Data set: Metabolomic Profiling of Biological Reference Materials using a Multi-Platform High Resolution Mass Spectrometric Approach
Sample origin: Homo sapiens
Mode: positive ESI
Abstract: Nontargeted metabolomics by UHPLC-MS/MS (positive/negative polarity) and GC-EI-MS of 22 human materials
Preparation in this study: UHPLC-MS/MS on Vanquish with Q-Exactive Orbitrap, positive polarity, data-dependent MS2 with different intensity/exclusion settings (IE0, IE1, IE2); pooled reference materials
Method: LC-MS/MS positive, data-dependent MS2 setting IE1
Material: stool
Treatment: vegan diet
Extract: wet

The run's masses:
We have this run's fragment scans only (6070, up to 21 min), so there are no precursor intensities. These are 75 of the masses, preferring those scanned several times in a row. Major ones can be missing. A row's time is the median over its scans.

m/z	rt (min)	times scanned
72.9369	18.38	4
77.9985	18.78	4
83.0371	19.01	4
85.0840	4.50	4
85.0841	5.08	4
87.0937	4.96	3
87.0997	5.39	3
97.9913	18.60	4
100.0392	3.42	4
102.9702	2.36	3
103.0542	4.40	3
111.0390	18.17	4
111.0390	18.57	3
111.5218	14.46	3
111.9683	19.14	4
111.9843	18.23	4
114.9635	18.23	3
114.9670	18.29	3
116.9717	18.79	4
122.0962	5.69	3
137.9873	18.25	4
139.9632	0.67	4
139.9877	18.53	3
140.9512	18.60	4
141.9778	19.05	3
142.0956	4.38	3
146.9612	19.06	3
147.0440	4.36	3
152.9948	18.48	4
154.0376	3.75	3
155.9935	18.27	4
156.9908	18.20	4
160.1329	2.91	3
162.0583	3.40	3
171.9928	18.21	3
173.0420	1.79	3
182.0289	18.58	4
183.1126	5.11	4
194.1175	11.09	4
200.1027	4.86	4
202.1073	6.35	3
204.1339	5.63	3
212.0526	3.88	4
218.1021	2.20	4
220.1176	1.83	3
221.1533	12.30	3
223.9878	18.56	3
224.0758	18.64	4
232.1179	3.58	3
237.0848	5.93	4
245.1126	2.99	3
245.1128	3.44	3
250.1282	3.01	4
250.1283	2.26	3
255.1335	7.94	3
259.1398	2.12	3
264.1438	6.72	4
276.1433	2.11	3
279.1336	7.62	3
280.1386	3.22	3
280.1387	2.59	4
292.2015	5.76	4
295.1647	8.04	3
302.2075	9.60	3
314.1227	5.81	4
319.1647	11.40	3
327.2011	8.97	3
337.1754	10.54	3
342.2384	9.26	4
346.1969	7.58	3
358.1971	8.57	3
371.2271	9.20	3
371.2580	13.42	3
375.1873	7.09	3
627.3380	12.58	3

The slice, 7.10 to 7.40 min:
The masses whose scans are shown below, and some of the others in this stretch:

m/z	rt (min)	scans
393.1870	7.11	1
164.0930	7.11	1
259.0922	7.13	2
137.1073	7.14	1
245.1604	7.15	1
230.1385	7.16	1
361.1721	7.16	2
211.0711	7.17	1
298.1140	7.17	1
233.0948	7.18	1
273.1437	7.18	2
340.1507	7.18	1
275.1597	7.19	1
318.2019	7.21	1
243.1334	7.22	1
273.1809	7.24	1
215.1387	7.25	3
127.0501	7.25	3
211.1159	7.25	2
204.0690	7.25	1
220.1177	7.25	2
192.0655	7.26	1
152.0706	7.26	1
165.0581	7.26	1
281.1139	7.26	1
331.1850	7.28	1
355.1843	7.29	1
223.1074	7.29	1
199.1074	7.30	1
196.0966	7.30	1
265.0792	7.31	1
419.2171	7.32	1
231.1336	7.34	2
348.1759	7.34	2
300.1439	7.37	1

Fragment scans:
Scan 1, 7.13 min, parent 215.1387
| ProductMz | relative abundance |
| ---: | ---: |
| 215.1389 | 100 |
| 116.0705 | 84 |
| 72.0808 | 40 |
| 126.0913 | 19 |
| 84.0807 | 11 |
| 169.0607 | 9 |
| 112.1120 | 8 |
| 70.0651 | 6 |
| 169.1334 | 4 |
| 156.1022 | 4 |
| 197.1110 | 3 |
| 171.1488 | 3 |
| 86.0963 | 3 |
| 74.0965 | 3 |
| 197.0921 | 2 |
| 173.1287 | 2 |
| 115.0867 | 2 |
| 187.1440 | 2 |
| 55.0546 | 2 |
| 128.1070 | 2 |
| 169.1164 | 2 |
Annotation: Formula C10H18N2O3, ion [M+H]+. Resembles Valylproline (CC(C)C(N)C(=O)N1CCCC1C(=O)O) but not peak for peak; possibly an isomer. Belongs to Organic acids and derivatives / Carboxylic acids and derivatives.
Peaks: 55.0546 = C4H7+ (C6H12N2O3 lost); 70.0651 = C4H8N+ (C6H11NO3 lost); 72.0808 = C4H10N+ (C6H9NO3 lost); 84.0807 = C5H10N+ (C5H9NO3 lost); 86.0963 = C5H12N+ (C5H7NO3 lost); 116.0705 = C5H10NO2+ (C5H9NO lost); 215.1389 = C10H19N2O3+ (precursor)

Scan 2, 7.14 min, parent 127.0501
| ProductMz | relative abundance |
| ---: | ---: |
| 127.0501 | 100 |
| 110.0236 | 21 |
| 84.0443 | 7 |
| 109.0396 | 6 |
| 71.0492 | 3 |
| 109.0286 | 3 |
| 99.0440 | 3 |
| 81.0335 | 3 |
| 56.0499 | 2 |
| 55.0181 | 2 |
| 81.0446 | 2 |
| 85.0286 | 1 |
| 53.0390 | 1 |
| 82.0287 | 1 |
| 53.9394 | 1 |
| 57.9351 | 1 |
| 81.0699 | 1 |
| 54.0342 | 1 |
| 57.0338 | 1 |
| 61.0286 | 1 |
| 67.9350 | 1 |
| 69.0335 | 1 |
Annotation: C5H6N2O2, [M+H]+: Thymine or an isomer (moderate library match). Cc1cnc(O)nc1O. (Organoheterocyclic compounds > Diazines).
Peaks: 54.0342 = C3H4N+ (C2H3NO2 lost); 56.0499 = C3H6N+ (C2HNO2 lost); 81.0446 = C4H5N2+ (CH2O2 lost); 82.0287 = C4H4NO+ (CH3NO lost); 84.0443 = C4H6NO+ (HNCO lost); 109.0396 = C5H5N2O+ (H2O lost); 110.0236 = C5H4NO2+ (NH3 lost); 127.0501 = C5H7N2O2+ (precursor)

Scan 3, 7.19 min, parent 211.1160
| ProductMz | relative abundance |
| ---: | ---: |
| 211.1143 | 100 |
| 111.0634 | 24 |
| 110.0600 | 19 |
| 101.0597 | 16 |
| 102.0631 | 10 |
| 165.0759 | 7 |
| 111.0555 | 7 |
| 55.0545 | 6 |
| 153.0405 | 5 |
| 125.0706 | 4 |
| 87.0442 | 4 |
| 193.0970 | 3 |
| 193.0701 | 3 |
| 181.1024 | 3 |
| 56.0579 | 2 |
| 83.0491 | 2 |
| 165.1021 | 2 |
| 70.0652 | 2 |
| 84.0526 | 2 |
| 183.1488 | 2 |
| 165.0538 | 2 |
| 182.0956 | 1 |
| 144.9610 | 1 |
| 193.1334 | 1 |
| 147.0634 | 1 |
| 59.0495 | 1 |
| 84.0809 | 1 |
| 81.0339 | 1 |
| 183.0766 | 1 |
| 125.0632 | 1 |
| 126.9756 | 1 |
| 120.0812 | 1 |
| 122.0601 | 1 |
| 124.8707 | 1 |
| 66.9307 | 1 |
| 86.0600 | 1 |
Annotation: Composition C11H16NO3+; not identified further. What was isolated is the M+1 isotope of that ion.

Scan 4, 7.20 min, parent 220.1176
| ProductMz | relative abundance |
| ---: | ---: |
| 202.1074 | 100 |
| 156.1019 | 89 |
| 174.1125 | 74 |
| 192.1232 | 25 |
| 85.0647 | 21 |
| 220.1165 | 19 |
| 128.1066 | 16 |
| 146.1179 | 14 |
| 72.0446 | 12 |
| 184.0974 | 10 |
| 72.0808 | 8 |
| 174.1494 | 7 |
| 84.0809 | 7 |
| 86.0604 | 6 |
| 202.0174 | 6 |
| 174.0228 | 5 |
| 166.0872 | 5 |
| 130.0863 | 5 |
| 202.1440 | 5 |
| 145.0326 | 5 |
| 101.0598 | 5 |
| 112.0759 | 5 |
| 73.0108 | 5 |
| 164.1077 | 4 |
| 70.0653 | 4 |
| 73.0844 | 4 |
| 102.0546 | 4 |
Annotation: Ion C9H18NO5+, likely [M+H]+ of C9H17NO5; structure open. (p = 0.99). Class: Carboxylic acids and derivatives.
Peaks: 70.0653 = C4H8N+ (C5H10O5 lost); 72.0446 = C3H6NO+ (C6H12O4 lost); 72.0808 = C4H10N+ (C5H8O5 lost); 84.0809 = C5H10N+ (C4H8O5 lost); 85.0647 = C5H9O+ (C4H9NO4 lost); 86.0604 = C4H8NO+ (C5H10O4 lost); 101.0598 = C5H9O2+ (C4H9NO3 lost); 112.0759 = C6H10NO+ (C3H8O4 lost); 128.1066 = C7H14NO+ (C2H4O4 lost); 130.0863 = C6H12NO2+ (C3H6O3 lost); 146.1179 = C7H16NO2+ (C2H2O3 lost); 156.1019 = C8H14NO2+ (CH2O2 + H2O lost); 166.0872 = C9H12NO2+ (3 H2O lost); 174.1125 = C8H16NO3+ (CH2O2 lost); 184.0974 = C9H14NO3+ (2 H2O lost); 192.1232 = C8H18NO4+ (CO lost); 202.1074 = C9H16NO4+ (H2O lost); 220.1165 = C9H18NO5+ (precursor)

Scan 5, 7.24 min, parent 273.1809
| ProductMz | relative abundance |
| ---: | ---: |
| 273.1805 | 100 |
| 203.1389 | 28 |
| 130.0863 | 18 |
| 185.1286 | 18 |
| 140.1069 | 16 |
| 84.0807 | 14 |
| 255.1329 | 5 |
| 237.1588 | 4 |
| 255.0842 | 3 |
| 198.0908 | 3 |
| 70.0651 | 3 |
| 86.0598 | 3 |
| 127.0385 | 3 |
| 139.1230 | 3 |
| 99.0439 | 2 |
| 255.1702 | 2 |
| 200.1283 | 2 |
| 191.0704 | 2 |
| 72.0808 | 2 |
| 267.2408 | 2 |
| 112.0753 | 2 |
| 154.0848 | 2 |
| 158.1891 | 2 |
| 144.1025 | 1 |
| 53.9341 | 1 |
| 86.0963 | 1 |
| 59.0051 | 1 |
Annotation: Ion C13H25N2O4+, likely [M+H]+ of C13H24N2O4; structure open. (p = 0.95). Class: Carboxylic acids and derivatives.
Peaks: 70.0651 = C4H8N+; 72.0808 = C4H10N+; 84.0807 = C5H10N+ (C8H15NO4 lost); 86.0598 = C4H8NO+ (C9H17NO3 lost); 86.0963 = C5H12N+ (C8H13NO4 lost); 99.0439 = C5H7O2+ (C8H18N2O2 lost); 112.0753 = C6H10NO+ (C7H15NO3 lost); 127.0385 = C6H7O3+ (C7H18N2O lost); 130.0863 = C6H12NO2+ (C7H13NO2 lost); 139.1230 = C8H15N2+ (C5H10O4 lost); 140.1069 = C8H14NO+ (C5H11NO3 lost); 144.1025 = C7H14NO2+ (C6H11NO2 lost); 185.1286 = C9H17N2O2+ (C4H8O2 lost); 200.1283 = C10H18NO3+ (C3H7NO lost); 203.1389 = C9H19N2O3+ (C4H6O lost); 237.1588 = C13H21N2O2+ (2 H2O lost); 255.1702 = C13H23N2O3+ (H2O lost); 273.1805 = C13H25N2O4+ (precursor)
Structure candidates for C13H24N2O4 [M+H]+, most likely first: CCCC(=O)NC(CCCCNC(=O)CC)C(=O)O (in silico) (12%); CCCC(=O)NCCCCC(NC(=O)CC)C(=O)O (in silico) (7%); something else (81%)

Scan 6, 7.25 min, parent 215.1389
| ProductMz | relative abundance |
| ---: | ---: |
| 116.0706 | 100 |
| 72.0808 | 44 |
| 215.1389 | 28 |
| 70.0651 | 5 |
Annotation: C10H18N2O3, seen as [M+H]+. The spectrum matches Valylproline, CC(C)C(N)C(=O)N1CCCC1C(=O)O (MSI level 2). Class: Organic acids and derivatives / Carboxylic acids and derivatives.
Peaks: 70.0651 = C4H8N+ pyrrolinium (proline/pyrrolidine immonium); 72.0808 = C4H10N+ valine immonium; 116.0706 = C5H10NO2+ from *N1CCCC1C(=O)O; 215.1389 = C10H19N2O3+ (precursor)

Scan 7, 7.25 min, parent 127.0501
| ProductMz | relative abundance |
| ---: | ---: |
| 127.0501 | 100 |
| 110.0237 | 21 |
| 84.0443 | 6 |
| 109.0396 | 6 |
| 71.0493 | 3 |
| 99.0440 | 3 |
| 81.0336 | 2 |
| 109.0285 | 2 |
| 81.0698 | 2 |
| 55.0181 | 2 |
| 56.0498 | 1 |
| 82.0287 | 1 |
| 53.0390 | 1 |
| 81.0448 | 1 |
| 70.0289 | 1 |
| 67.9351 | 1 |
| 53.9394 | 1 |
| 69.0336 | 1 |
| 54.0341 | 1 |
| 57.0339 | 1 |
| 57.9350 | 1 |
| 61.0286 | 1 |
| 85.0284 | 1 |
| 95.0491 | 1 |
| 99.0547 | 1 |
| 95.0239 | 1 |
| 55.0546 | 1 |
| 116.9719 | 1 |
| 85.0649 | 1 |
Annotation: Tentative: Thymine (C5H6N2O2, [M+H]+), Oc1nc(O)ncc1C, or a close isomer. Class: Organoheterocyclic compounds > Diazines.
Peaks: 54.0341 = C3H4N+ (C2H3NO2 lost); 56.0498 = C3H6N+ (C2HNO2 lost); 81.0448 = C4H5N2+ (CH2O2 lost); 82.0287 = C4H4NO+ (CH3NO lost); 84.0443 = C4H6NO+ (HNCO lost); 109.0396 = C5H5N2O+ (H2O lost); 110.0237 = C5H4NO2+ (NH3 lost); 127.0501 = C5H7N2O2+ (precursor)

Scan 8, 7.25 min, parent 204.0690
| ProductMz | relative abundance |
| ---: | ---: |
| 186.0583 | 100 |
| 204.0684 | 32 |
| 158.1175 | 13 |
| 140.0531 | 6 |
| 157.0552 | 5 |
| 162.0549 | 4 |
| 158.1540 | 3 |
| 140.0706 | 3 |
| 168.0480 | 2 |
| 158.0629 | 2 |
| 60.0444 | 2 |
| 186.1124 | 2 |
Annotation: Tentative composition C8H14NO3S+. This ion alone may not settle the call. (p = 0.71).
Peaks: 140.0531 = C7H10NS+ (CH2O2 + H2O lost); 186.0583 = C8H12NO2S+ (H2O lost); 204.0684 = C8H14NO3S+ (precursor)

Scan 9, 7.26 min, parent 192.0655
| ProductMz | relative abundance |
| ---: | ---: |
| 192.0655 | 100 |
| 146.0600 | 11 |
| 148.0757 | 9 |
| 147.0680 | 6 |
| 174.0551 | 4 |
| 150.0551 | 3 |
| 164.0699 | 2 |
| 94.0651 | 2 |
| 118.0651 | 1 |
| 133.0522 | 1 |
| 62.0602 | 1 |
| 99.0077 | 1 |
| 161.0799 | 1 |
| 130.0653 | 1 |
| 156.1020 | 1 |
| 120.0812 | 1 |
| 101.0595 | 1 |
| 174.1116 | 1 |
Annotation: Ion C10H10NO3+, likely [M+H]+ of C10H9NO3; structure open. (p = 0.93).
Peaks: 94.0651 = C6H8N+ (C4H2O3 lost); 99.0077 = C4H3O3+ (C6H7N lost); 118.0651 = C8H8N+ (C2H2O3 lost); 120.0812 = C8H10N+ (C2O3 lost); 130.0653 = C9H8N+ (CH2O3 lost); 146.0600 = C9H8NO+ (CH2O2 lost); 147.0680 = C9H9NO+•; 148.0757 = C9H10NO+ (CO2 lost); 150.0551 = C8H8NO2+ (C2H2O lost); 164.0699 = C9H10NO2+ (CO lost); 174.0551 = C10H8NO2+ (H2O lost); 192.0655 = C10H10NO3+ (precursor)

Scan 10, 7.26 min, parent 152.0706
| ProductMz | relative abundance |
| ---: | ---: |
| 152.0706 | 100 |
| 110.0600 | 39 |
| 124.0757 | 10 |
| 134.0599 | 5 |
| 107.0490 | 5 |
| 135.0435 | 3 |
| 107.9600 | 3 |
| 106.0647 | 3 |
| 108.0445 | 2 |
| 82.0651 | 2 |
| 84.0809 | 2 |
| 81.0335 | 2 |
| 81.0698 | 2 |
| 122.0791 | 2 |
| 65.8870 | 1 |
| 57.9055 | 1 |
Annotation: Composition C8H10NO2+; not identified further. (p = 1.00).
Peaks: 81.0335 = C5H5O+ (C3H5NO lost); 81.0698 = C6H9+ (C2HNO2 lost); 82.0651 = C5H8N+ (C3H2O2 lost); 106.0647 = C7H8N+ (CH2O2 lost); 107.0490 = C7H7O+ (CH3NO lost); 108.0445 = C6H6NO+ (C2H4O lost); 110.0600 = C6H8NO+ (C2H2O lost); 124.0757 = C7H10NO+ (CO lost); 134.0599 = C8H8NO+ (H2O lost); 135.0435 = C8H7O2+ (NH3 lost); 152.0706 = C8H10NO2+ (precursor)

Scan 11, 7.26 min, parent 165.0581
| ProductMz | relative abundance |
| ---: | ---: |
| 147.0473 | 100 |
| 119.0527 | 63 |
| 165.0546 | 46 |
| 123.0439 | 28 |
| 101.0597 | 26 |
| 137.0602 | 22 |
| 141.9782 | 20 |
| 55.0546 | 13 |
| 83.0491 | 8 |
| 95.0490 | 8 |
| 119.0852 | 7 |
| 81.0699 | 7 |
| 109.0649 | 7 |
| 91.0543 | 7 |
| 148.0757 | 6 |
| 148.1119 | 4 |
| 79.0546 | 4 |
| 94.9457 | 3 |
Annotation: Tentative composition C6H13O3S+. (p = 0.58).
Peaks: 55.0546 = C4H7+ (C2H6O3S lost); 79.0546 = C6H7+; 81.0699 = C6H9+; 83.0491 = C5H7O+; 95.0490 = C6H7O+; 101.0597 = C5H9O2+ (CH4OS lost); 119.0527 = C5H11OS+ (CH2O2 lost); 147.0473 = C6H11O2S+ (H2O lost)

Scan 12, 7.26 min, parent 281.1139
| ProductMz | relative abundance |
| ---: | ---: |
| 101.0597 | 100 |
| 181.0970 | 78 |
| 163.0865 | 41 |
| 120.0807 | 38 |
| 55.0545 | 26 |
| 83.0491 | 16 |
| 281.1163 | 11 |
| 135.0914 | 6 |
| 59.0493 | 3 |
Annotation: Low-mass fragments fit 135.0914 C8H11N2+, 120.0807 C8H10N+, 101.0597 C5H9O2+, 83.0491 C5H7O+, 55.0545 C4H7+. Commonly read as 120.0807 (phenylalanine immonium), though other structures fit. Ranked ion formulas (unconfirmed): C13H17N2O5+ 0.26. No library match.

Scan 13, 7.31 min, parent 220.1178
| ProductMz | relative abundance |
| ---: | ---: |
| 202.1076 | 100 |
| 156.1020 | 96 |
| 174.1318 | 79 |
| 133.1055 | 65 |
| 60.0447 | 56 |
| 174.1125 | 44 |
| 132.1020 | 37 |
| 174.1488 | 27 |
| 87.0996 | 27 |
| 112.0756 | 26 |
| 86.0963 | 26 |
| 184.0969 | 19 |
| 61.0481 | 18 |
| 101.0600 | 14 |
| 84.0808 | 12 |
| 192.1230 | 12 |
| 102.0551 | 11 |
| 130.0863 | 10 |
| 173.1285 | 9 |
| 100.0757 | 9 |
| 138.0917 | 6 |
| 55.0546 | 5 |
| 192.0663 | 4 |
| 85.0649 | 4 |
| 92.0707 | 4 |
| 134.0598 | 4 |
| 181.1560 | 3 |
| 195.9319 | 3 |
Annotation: Ion C9H18NO5+, likely [M+H]+ of C9H17NO5; structure open. (p = 0.95). Class: Carboxylic acids and derivatives.
Peaks: 55.0546 = C4H7+ (C5H11NO5 lost); 60.0447 = C2H6NO+ (C7H12O4 lost); 84.0808 = C5H10N+ (C4H8O5 lost); 86.0963 = C5H12N+ (C4H6O5 lost); 100.0757 = C5H10NO+ (C4H8O4 lost); 101.0600 = C5H9O2+ (C4H9NO3 lost); 102.0551 = C4H8NO2+ (C5H10O3 lost); 112.0756 = C6H10NO+ (C3H8O4 lost); 130.0863 = C6H12NO2+ (C3H6O3 lost); 132.1020 = C6H14NO2+ (C3H4O3 lost); 138.0917 = C8H12NO+; 156.1020 = C8H14NO2+ (CH2O2 + H2O lost); 174.1125 = C8H16NO3+ (CH2O2 lost); 184.0969 = C9H14NO3+ (2 H2O lost); 192.1230 = C8H18NO4+ (CO lost); 202.1076 = C9H16NO4+ (H2O lost)

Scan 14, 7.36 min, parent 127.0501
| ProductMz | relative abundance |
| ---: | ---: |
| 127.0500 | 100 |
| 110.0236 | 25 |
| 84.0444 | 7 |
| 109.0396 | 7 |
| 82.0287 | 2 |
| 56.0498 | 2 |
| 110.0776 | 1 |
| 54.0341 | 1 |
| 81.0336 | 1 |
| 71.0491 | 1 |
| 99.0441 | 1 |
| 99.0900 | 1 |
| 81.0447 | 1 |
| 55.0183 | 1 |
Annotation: C5H6N2O2, seen as [M+H]+. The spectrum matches Thymine, Oc1nc(O)ncc1C (MSI level 2). Compound class: Organoheterocyclic compounds > Diazines.
Peaks: 54.0341 = C3H4N+ (C2H3NO2 lost); 56.0498 = C3H6N+ (C2HNO2 lost); 81.0447 = C4H5N2+ (CH2O2 lost); 82.0287 = C4H4NO+ (CH3NO lost); 84.0444 = C4H6NO+ (HNCO lost); 109.0396 = C5H5N2O+ (H2O lost); 110.0236 = C5H4NO2+ (NH3 lost); 127.0500 = C5H7N2O2+ (precursor)

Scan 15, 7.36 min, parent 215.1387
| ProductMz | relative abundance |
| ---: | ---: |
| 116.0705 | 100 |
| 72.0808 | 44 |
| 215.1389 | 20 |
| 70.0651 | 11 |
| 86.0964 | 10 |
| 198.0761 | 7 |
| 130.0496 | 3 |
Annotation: [M+H]+ of Valylproline (C10H18N2O3); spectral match. CC(C)C(N)C(=O)N1CCCC1C(=O)O. Belongs to Carboxylic acids and derivatives.
Peaks: 70.0651 = C4H8N+ pyrrolinium (proline/pyrrolidine immonium); 72.0808 = C4H10N+ valine immonium; 86.0964 = C5H12N+ (C5H7NO3 lost); 116.0705 = C5H10NO2+ from *N1CCCC1C(=O)O; 215.1389 = C10H19N2O3+ (precursor)

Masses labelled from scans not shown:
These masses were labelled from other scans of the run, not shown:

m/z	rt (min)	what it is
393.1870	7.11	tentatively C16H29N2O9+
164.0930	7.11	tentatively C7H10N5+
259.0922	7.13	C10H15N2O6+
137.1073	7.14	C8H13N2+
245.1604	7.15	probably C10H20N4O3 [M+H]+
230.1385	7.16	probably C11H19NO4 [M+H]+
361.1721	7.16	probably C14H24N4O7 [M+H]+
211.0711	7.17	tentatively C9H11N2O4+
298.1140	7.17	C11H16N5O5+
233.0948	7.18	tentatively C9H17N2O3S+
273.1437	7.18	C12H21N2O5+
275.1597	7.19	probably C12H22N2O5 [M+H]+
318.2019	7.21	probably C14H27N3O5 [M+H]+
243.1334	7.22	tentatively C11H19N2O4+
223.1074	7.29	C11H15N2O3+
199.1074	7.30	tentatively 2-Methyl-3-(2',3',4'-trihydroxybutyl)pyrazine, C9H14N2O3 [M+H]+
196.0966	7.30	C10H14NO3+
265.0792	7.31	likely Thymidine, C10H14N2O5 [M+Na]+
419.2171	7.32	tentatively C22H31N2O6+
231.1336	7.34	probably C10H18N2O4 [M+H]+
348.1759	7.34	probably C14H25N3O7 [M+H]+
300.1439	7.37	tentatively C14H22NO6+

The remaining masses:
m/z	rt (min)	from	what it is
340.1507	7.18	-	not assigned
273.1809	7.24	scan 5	probably C13H24N2O4 [M+H]+
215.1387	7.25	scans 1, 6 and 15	putatively Valylproline, C10H18N2O3 [M+H]+
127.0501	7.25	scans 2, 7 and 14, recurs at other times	putatively Thymine, C5H6N2O2 [M+H]+ (perhaps background, or a peak's tail)
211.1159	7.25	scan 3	perhaps an isotope peak of C11H16NO3+
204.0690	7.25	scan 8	tentatively C8H14NO3S+
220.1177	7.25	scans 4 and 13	probably C9H17NO5 [M+H]+
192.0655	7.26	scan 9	probably C10H9NO3 [M+H]+
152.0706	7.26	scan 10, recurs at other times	C8H10NO2+ (perhaps background, or a peak's tail)
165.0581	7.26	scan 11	tentatively C6H13O3S+
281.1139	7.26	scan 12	not assigned
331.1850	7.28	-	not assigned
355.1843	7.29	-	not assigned